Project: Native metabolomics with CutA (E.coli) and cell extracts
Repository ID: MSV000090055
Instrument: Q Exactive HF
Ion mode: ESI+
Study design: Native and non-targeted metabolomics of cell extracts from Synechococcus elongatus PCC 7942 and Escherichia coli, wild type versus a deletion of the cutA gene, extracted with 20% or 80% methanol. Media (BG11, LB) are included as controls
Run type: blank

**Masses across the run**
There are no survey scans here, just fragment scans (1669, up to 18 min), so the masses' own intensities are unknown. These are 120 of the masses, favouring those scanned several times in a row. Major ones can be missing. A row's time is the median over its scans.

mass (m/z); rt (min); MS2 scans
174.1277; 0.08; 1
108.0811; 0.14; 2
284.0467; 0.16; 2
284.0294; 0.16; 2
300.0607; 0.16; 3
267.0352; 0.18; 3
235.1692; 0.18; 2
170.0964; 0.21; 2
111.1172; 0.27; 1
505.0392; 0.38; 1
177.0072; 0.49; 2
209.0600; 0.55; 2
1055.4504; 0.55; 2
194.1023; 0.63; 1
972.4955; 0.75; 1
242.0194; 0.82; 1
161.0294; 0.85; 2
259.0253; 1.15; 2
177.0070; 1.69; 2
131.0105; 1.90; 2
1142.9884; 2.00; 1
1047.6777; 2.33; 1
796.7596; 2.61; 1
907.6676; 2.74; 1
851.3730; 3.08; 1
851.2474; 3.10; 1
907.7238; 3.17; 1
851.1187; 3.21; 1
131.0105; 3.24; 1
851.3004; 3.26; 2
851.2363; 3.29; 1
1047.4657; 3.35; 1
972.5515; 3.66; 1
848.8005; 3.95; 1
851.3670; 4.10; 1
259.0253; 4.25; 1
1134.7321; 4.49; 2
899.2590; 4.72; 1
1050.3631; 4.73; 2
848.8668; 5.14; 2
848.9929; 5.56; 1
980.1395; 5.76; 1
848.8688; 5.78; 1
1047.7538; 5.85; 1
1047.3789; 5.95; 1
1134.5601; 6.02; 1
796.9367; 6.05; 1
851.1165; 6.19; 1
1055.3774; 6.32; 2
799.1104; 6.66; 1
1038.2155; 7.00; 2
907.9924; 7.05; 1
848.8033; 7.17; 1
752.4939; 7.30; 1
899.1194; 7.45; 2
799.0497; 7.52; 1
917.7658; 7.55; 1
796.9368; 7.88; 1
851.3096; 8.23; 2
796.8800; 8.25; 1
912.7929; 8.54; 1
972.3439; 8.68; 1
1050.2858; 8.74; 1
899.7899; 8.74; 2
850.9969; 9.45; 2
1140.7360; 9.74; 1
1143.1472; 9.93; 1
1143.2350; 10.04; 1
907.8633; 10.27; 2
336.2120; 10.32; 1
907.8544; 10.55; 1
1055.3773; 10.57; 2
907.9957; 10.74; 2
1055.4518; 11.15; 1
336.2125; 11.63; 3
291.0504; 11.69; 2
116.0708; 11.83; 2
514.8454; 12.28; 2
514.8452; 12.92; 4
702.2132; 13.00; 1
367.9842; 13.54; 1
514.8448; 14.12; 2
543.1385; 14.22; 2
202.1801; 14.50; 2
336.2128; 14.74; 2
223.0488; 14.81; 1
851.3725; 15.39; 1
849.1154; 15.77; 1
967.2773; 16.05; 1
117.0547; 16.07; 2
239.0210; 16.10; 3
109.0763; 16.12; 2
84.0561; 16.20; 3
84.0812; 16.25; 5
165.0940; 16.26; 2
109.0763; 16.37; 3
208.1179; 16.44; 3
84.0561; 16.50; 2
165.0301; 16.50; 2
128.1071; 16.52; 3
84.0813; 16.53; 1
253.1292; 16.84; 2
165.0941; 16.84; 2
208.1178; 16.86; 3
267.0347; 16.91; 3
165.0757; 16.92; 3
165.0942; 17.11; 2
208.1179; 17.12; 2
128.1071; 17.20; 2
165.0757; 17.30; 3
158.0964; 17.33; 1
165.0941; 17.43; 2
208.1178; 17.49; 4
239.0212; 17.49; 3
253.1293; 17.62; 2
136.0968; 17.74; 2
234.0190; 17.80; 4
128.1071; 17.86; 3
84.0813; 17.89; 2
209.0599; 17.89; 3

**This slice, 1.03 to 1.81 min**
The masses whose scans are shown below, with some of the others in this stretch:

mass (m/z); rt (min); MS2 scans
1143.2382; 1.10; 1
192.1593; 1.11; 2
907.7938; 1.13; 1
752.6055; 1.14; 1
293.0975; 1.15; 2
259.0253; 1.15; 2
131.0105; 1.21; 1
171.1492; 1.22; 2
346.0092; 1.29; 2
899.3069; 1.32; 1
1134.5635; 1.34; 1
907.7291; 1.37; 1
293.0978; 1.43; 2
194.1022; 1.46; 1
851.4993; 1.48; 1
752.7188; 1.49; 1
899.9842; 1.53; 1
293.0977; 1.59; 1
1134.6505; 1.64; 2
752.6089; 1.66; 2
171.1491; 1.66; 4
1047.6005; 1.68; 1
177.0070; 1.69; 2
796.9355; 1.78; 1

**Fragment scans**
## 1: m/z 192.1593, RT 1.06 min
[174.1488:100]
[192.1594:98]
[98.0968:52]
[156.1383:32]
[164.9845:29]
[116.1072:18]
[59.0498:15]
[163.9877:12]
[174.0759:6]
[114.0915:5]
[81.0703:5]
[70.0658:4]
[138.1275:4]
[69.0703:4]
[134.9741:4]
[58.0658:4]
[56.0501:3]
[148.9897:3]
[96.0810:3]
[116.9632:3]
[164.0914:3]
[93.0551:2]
[M+H]+ of C9H21NO3. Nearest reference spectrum Triisopropanolamine, CC(O)CN(CC(C)O)CC(C)O; the fit is partial, so an isomer is as likely.
Fragment ions: 192.1594 C9H22NO3+ precursor; 174.1488 C9H20NO2+; 156.1383 C9H18NO+; 138.1275 C9H16N+; 116.1072 C6H14NO+; 114.0915 C6H12NO+; 98.0968 C6H12N+; 96.0810 C6H10N+; 81.0703 C6H9+; 59.0498 C3H7O+

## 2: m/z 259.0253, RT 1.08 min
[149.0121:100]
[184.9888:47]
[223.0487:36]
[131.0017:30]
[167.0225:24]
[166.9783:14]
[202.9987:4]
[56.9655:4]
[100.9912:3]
Likely metal adduct ion. Estimated probability 0.63.

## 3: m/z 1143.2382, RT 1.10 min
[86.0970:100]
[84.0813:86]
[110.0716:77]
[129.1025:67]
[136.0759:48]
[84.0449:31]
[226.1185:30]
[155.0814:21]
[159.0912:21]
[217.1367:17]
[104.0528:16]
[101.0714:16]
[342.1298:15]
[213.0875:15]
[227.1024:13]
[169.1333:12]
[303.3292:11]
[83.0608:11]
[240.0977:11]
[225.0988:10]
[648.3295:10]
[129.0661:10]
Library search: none. No confident formula. By mass alone: 129.0661 C5H9N2O2+, 110.0716 C5H8N3+, 101.0714 C4H9N2O+, 86.0970 C5H12N+, 84.0813 C5H10N+, 84.0449 C4H6NO+, 83.0608 C4H7N2+.

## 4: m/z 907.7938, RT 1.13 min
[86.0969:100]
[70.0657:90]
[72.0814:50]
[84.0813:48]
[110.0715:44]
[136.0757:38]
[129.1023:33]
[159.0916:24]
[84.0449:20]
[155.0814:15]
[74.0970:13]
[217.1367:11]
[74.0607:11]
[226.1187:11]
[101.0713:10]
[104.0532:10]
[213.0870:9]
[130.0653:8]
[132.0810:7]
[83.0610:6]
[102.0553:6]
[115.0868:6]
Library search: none. No confident formula. By mass alone: 115.0868 C5H11N2O+, 110.0715 C5H8N3+, 102.0553 C4H8NO2+, 101.0713 C4H9N2O+, 86.0969 C5H12N+, 84.0813 C5H10N+, 84.0449 C4H6NO+, 83.0610 C4H7N2+, 74.0970 C4H12N+, 74.0607 C3H8NO+, 72.0814 C4H10N+, 70.0657 C4H8N+.

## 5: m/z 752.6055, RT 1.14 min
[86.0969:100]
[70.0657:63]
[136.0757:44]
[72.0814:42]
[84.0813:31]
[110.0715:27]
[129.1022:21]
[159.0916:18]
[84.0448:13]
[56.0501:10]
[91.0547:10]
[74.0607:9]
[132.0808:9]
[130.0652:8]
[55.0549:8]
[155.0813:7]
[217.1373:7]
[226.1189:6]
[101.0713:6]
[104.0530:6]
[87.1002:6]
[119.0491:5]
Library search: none. No confident formula. By mass alone: 110.0715 C5H8N3+, 101.0713 C4H9N2O+, 91.0547 C7H7+, 86.0969 C5H12N+, 84.0813 C5H10N+, 84.0448 C4H6NO+, 74.0607 C3H8NO+, 72.0814 C4H10N+, 70.0657 C4H8N+, 56.0501 C3H6N+, 55.0549 C4H7+.

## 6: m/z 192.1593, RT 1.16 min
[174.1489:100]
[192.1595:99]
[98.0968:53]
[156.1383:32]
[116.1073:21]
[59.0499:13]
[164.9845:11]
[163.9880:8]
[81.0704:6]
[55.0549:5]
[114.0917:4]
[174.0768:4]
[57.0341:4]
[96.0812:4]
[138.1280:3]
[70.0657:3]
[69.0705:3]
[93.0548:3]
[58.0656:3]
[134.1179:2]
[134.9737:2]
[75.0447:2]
Triisopropanolamine, C9H21NO3, [M+H]+, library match (level 2). SMILES CC(O)CN(CC(C)O)CC(C)O.
Fragment ions: 192.1595 C9H22NO3+ precursor; 174.1489 C9H20NO2+; 156.1383 C9H18NO+; 138.1280 C9H16N+; 116.1073 C6H14NO+; 114.0917 C6H12NO+; 98.0968 C6H12N+; 96.0812 C6H10N+; 81.0704 C6H9+; 59.0499 C3H7O+

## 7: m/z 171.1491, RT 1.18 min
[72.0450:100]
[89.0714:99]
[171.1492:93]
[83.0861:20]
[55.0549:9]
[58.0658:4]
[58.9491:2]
Likely formula C9H18N2O ([M+H]+, ion C9H19N2O+). Estimated probability 0.90.
Candidates for C9H18N2O [M+H]+, with the chance of each: 3-Cyclohexyl-1,1-dimethylurea, CN(C)C(=O)NC1CCCCC1, p=28%; none of these, p=72%
Fragment ions: 171.1492 C9H19N2O+ precursor; 89.0714 C3H9N2O+; 83.0861 C6H11+; 72.0450 C3H6NO+; 55.0549 C4H7+

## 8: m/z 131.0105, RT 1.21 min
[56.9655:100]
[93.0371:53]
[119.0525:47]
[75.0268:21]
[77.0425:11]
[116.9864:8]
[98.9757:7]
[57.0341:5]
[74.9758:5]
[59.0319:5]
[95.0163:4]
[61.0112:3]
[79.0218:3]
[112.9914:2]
Tentative composition C3H8KO3+. This ion alone may not settle the call. Much of the strong signal is not assigned to this ion.

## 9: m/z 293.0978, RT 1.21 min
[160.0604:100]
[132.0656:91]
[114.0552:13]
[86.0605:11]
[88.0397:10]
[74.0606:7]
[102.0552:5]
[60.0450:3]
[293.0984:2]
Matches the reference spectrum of EDTA. Formula C10H16N2O8, ion [M+H]+, structure C(CN(CC(=O)O)CC(=O)O)N(CC(=O)O)CC(=O)O.
Fragment ions: 293.0984 C10H17N2O8+ precursor; 160.0604 C6H10NO4+ (piece *CCN(CC(=O)O)CC(=O)O); 114.0552 C5H8NO2+; 102.0552 C4H8NO2+; 88.0397 C3H6NO2+; 86.0605 C4H8NO+; 74.0606 C3H8NO+; 60.0450 C2H6NO+

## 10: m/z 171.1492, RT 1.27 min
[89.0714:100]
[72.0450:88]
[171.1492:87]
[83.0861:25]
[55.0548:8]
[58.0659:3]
Likely formula C9H18N2O ([M+H]+, ion C9H19N2O+). Estimated probability 0.91.
Candidates for C9H18N2O [M+H]+, with the chance of each: 3-Cyclohexyl-1,1-dimethylurea, CN(C)C(=O)NC1CCCCC1, p=28%; none of these, p=72%
Fragment ions: 171.1492 C9H19N2O+ precursor; 89.0714 C3H9N2O+; 83.0861 C6H11+; 72.0450 C3H6NO+; 55.0548 C4H7+

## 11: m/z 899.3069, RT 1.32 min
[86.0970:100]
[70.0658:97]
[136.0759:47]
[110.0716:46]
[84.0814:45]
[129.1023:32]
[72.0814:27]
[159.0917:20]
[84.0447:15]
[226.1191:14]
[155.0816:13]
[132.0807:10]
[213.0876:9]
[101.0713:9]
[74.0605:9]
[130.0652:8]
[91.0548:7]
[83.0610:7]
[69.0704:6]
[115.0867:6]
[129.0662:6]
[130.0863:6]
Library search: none. No confident formula. By mass alone: 130.0863 C6H12NO2+, 129.0662 C5H9N2O2+, 115.0867 C5H11N2O+, 110.0716 C5H8N3+, 101.0713 C4H9N2O+, 91.0548 C7H7+, 86.0970 C5H12N+, 84.0814 C5H10N+, 84.0447 C4H6NO+, 83.0610 C4H7N2+, 74.0605 C3H8NO+, 72.0814 C4H10N+, 70.0658 C4H8N+, 69.0704 C5H9+.

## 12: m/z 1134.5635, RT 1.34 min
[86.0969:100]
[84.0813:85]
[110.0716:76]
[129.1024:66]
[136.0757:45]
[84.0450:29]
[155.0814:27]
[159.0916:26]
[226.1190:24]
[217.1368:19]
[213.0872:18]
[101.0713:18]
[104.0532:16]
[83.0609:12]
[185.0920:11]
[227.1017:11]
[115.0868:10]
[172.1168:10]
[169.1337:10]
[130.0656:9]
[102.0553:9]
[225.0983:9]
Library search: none. No confident formula. By mass alone: 169.1337 C9H17N2O+, 115.0868 C5H11N2O+, 110.0716 C5H8N3+, 102.0553 C4H8NO2+, 101.0713 C4H9N2O+, 86.0969 C5H12N+, 84.0813 C5H10N+, 84.0450 C4H6NO+, 83.0609 C4H7N2+.

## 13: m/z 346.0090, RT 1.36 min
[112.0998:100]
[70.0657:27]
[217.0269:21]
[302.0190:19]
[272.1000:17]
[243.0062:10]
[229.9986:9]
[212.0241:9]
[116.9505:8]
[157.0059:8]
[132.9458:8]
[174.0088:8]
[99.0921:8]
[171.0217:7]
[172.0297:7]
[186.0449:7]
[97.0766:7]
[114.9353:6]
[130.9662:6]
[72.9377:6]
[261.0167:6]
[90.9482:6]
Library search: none. No confident formula. Mass differences fit CO2 to 302.0190. By mass alone: 99.0921 C5H11N2+, 97.0766 C5H9N2+, 70.0657 C4H8N+.

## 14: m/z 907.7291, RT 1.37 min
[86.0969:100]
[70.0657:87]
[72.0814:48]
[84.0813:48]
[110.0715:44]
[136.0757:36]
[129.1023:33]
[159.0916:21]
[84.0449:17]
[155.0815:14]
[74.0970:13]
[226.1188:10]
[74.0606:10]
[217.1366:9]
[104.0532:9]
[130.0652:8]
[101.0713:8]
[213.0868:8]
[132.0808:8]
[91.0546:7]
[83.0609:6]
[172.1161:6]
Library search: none. No confident formula. By mass alone: 110.0715 C5H8N3+, 101.0713 C4H9N2O+, 91.0546 C7H7+, 86.0969 C5H12N+, 84.0813 C5H10N+, 84.0449 C4H6NO+, 83.0609 C4H7N2+, 74.0970 C4H12N+, 74.0606 C3H8NO+, 72.0814 C4H10N+, 70.0657 C4H8N+.

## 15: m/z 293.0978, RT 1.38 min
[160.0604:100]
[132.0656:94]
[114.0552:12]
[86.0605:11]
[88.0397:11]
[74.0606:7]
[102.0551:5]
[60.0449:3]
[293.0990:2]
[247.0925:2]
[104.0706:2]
C10H16N2O8, seen as [M+H]+. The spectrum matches EDTA, OC(=O)CN(CCN(CC(=O)O)CC(=O)O)CC(=O)O (MSI level 2).
Fragment ions: 293.0990 C10H17N2O8+ precursor; 247.0925 C9H15N2O6+; 160.0604 C6H10NO4+ (piece *CCN(CC(=O)O)CC(=O)O); 114.0552 C5H8NO2+; 104.0706 C4H10NO2+; 102.0551 C4H8NO2+; 88.0397 C3H6NO2+; 86.0605 C4H8NO+; 74.0606 C3H8NO+; 60.0449 C2H6NO+

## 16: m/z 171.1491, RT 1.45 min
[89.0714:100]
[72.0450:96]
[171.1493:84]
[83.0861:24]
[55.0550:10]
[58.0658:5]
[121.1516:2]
Likely formula C9H18N2O ([M+H]+, ion C9H19N2O+). Estimated probability 0.90.
Candidates for C9H18N2O [M+H]+, with the chance of each: 3-Cyclohexyl-1,1-dimethylurea, CN(C)C(=O)NC1CCCCC1, p=28%; none of these, p=72%
Fragment ions: 171.1493 C9H19N2O+ precursor; 89.0714 C3H9N2O+; 83.0861 C6H11+; 72.0450 C3H6NO+; 58.0658 C3H8N+; 55.0550 C4H7+

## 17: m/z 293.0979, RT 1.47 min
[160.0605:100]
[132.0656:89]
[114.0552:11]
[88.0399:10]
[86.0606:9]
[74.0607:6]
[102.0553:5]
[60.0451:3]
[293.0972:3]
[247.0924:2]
[M+H]+ of EDTA (C10H16N2O8); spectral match. O=C(O)CN(CCN(CC(=O)O)CC(=O)O)CC(=O)O.
Fragment ions: 293.0972 C10H17N2O8+ precursor; 247.0924 C9H15N2O6+; 160.0605 C6H10NO4+ (piece *CCN(CC(=O)O)CC(=O)O); 114.0552 C5H8NO2+; 102.0553 C4H8NO2+; 88.0399 C3H6NO2+; 86.0606 C4H8NO+; 74.0607 C3H8NO+; 60.0451 C2H6NO+

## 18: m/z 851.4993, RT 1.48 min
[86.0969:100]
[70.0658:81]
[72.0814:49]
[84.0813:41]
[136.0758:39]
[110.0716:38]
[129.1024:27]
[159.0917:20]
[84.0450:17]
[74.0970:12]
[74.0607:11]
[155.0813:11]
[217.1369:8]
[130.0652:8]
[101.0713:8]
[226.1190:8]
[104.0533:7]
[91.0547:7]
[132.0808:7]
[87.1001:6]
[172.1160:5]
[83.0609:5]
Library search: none. No confident formula. By mass alone: 110.0716 C5H8N3+, 101.0713 C4H9N2O+, 91.0547 C7H7+, 86.0969 C5H12N+, 84.0813 C5H10N+, 84.0450 C4H6NO+, 83.0609 C4H7N2+, 74.0970 C4H12N+, 74.0607 C3H8NO+, 72.0814 C4H10N+, 70.0658 C4H8N+.

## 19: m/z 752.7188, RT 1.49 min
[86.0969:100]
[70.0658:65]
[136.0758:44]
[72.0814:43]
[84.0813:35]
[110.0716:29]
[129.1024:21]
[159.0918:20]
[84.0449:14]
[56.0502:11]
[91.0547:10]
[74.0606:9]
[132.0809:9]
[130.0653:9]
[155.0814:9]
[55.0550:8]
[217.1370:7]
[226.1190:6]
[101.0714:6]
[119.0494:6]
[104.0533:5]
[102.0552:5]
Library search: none. No confident formula. By mass alone: 110.0716 C5H8N3+, 102.0552 C4H8NO2+, 101.0714 C4H9N2O+, 91.0547 C7H7+, 86.0969 C5H12N+, 84.0813 C5H10N+, 84.0449 C4H6NO+, 74.0606 C3H8NO+, 72.0814 C4H10N+, 70.0658 C4H8N+, 56.0502 C3H6N+, 55.0550 C4H7+.

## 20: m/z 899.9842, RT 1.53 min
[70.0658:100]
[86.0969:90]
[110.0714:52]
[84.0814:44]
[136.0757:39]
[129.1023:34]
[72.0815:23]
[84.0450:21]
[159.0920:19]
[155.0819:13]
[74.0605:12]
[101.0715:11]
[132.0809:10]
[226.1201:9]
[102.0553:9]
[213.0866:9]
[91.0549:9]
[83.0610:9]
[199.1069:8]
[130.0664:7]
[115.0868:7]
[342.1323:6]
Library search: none. No confident formula. By mass alone: 115.0868 C5H11N2O+, 110.0714 C5H8N3+, 102.0553 C4H8NO2+, 101.0715 C4H9N2O+, 91.0549 C7H7+, 86.0969 C5H12N+, 84.0814 C5H10N+, 84.0450 C4H6NO+, 83.0610 C4H7N2+, 74.0605 C3H8NO+, 72.0815 C4H10N+, 70.0658 C4H8N+.

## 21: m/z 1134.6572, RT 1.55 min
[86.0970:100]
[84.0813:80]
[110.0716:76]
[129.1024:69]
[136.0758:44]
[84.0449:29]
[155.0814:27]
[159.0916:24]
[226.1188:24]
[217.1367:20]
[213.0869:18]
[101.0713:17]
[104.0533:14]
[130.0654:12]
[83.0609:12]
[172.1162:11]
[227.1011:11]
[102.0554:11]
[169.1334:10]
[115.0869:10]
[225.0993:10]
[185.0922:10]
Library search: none. No confident formula. By mass alone: 115.0869 C5H11N2O+, 110.0716 C5H8N3+, 102.0554 C4H8NO2+, 101.0713 C4H9N2O+, 86.0970 C5H12N+, 84.0813 C5H10N+, 84.0449 C4H6NO+, 83.0609 C4H7N2+.

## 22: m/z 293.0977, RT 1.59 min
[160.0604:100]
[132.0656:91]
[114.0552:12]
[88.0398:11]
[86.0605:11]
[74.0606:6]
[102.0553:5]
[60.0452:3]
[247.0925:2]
Neutral formula C10H16N2O8 ([M+H]+); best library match EDTA, SMILES O=C(O)CN(CCN(CC(=O)O)CC(=O)O)CC(=O)O. (Organic acids and derivatives / Carboxylic acids and derivatives).
Fragment ions: 247.0925 C9H15N2O6+; 160.0604 C6H10NO4+ (piece *CCN(CC(=O)O)CC(=O)O); 114.0552 C5H8NO2+; 102.0553 C4H8NO2+; 88.0398 C3H6NO2+; 86.0605 C4H8NO+; 74.0606 C3H8NO+; 60.0452 C2H6NO+

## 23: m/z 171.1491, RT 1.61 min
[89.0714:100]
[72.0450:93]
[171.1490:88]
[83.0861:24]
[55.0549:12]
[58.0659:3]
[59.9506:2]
Likely formula C9H18N2O ([M+H]+, ion C9H19N2O+). Estimated probability 0.90.
Candidates for C9H18N2O [M+H]+, with the chance of each: 3-Cyclohexyl-1,1-dimethylurea, CN(C)C(=O)NC1CCCCC1, p=28%; none of these, p=72%
Fragment ions: 171.1490 C9H19N2O+ precursor; 89.0714 C3H9N2O+; 83.0861 C6H11+; 72.0450 C3H6NO+; 55.0549 C4H7+

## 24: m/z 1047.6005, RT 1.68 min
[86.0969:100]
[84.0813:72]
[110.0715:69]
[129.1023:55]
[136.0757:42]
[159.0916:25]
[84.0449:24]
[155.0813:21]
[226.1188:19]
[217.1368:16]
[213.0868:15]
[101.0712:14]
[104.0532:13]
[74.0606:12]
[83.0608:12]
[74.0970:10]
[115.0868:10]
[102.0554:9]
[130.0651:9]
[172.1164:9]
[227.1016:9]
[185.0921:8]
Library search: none. No confident formula. By mass alone: 115.0868 C5H11N2O+, 110.0715 C5H8N3+, 102.0554 C4H8NO2+, 101.0712 C4H9N2O+, 86.0969 C5H12N+, 84.0813 C5H10N+, 84.0449 C4H6NO+, 83.0608 C4H7N2+, 74.0970 C4H12N+, 74.0606 C3H8NO+.

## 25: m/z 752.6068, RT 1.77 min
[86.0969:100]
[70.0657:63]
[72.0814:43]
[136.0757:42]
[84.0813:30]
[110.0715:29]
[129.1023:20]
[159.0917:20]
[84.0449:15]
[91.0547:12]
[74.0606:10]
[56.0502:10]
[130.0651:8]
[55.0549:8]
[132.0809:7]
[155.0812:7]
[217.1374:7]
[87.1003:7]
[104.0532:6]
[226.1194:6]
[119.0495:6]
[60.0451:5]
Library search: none. No confident formula. By mass alone: 110.0715 C5H8N3+, 91.0547 C7H7+, 86.0969 C5H12N+, 84.0813 C5H10N+, 84.0449 C4H6NO+, 74.0606 C3H8NO+, 72.0814 C4H10N+, 70.0657 C4H8N+, 56.0502 C3H6N+, 55.0549 C4H7+.

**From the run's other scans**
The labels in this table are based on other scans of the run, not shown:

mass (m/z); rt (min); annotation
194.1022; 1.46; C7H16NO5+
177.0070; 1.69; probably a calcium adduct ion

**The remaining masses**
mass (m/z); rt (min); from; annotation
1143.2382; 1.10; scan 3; unknown
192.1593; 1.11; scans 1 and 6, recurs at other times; putatively Triisopropanolamine, C9H21NO3 [M+H]+, usually a lab contaminant (perhaps background, or a peak's tail)
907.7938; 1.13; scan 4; unknown
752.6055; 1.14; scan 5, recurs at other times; unknown (perhaps background, or a peak's tail)
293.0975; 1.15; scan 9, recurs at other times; putatively EDTA, C10H16N2O8 [M+H]+, usually a lab contaminant (perhaps background, or a peak's tail)
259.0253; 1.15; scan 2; probably a metal adduct ion
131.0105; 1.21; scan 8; tentatively C3H8KO3+ (the spectrum may be mixed)
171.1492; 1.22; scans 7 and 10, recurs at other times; probably C9H18N2O [M+H]+ (perhaps background, or a peak's tail)
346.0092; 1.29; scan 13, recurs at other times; unknown (perhaps background, or a peak's tail)
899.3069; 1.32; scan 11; unknown
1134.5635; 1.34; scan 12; unknown
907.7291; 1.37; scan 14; unknown
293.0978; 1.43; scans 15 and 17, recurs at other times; putatively EDTA, C10H16N2O8 [M+H]+, usually a lab contaminant (perhaps background, or a peak's tail)
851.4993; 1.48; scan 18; unknown
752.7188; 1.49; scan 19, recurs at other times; unknown (perhaps background, or a peak's tail)
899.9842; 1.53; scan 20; unknown
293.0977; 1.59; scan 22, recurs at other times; putatively EDTA, C10H16N2O8 [M+H]+, usually a lab contaminant (perhaps background, or a peak's tail)
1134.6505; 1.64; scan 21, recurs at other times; unknown (perhaps background, or a peak's tail)
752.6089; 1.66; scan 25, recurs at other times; unknown (perhaps background, or a peak's tail)
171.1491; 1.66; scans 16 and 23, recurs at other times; probably C9H18N2O [M+H]+ (perhaps background, or a peak's tail)
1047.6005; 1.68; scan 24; unknown
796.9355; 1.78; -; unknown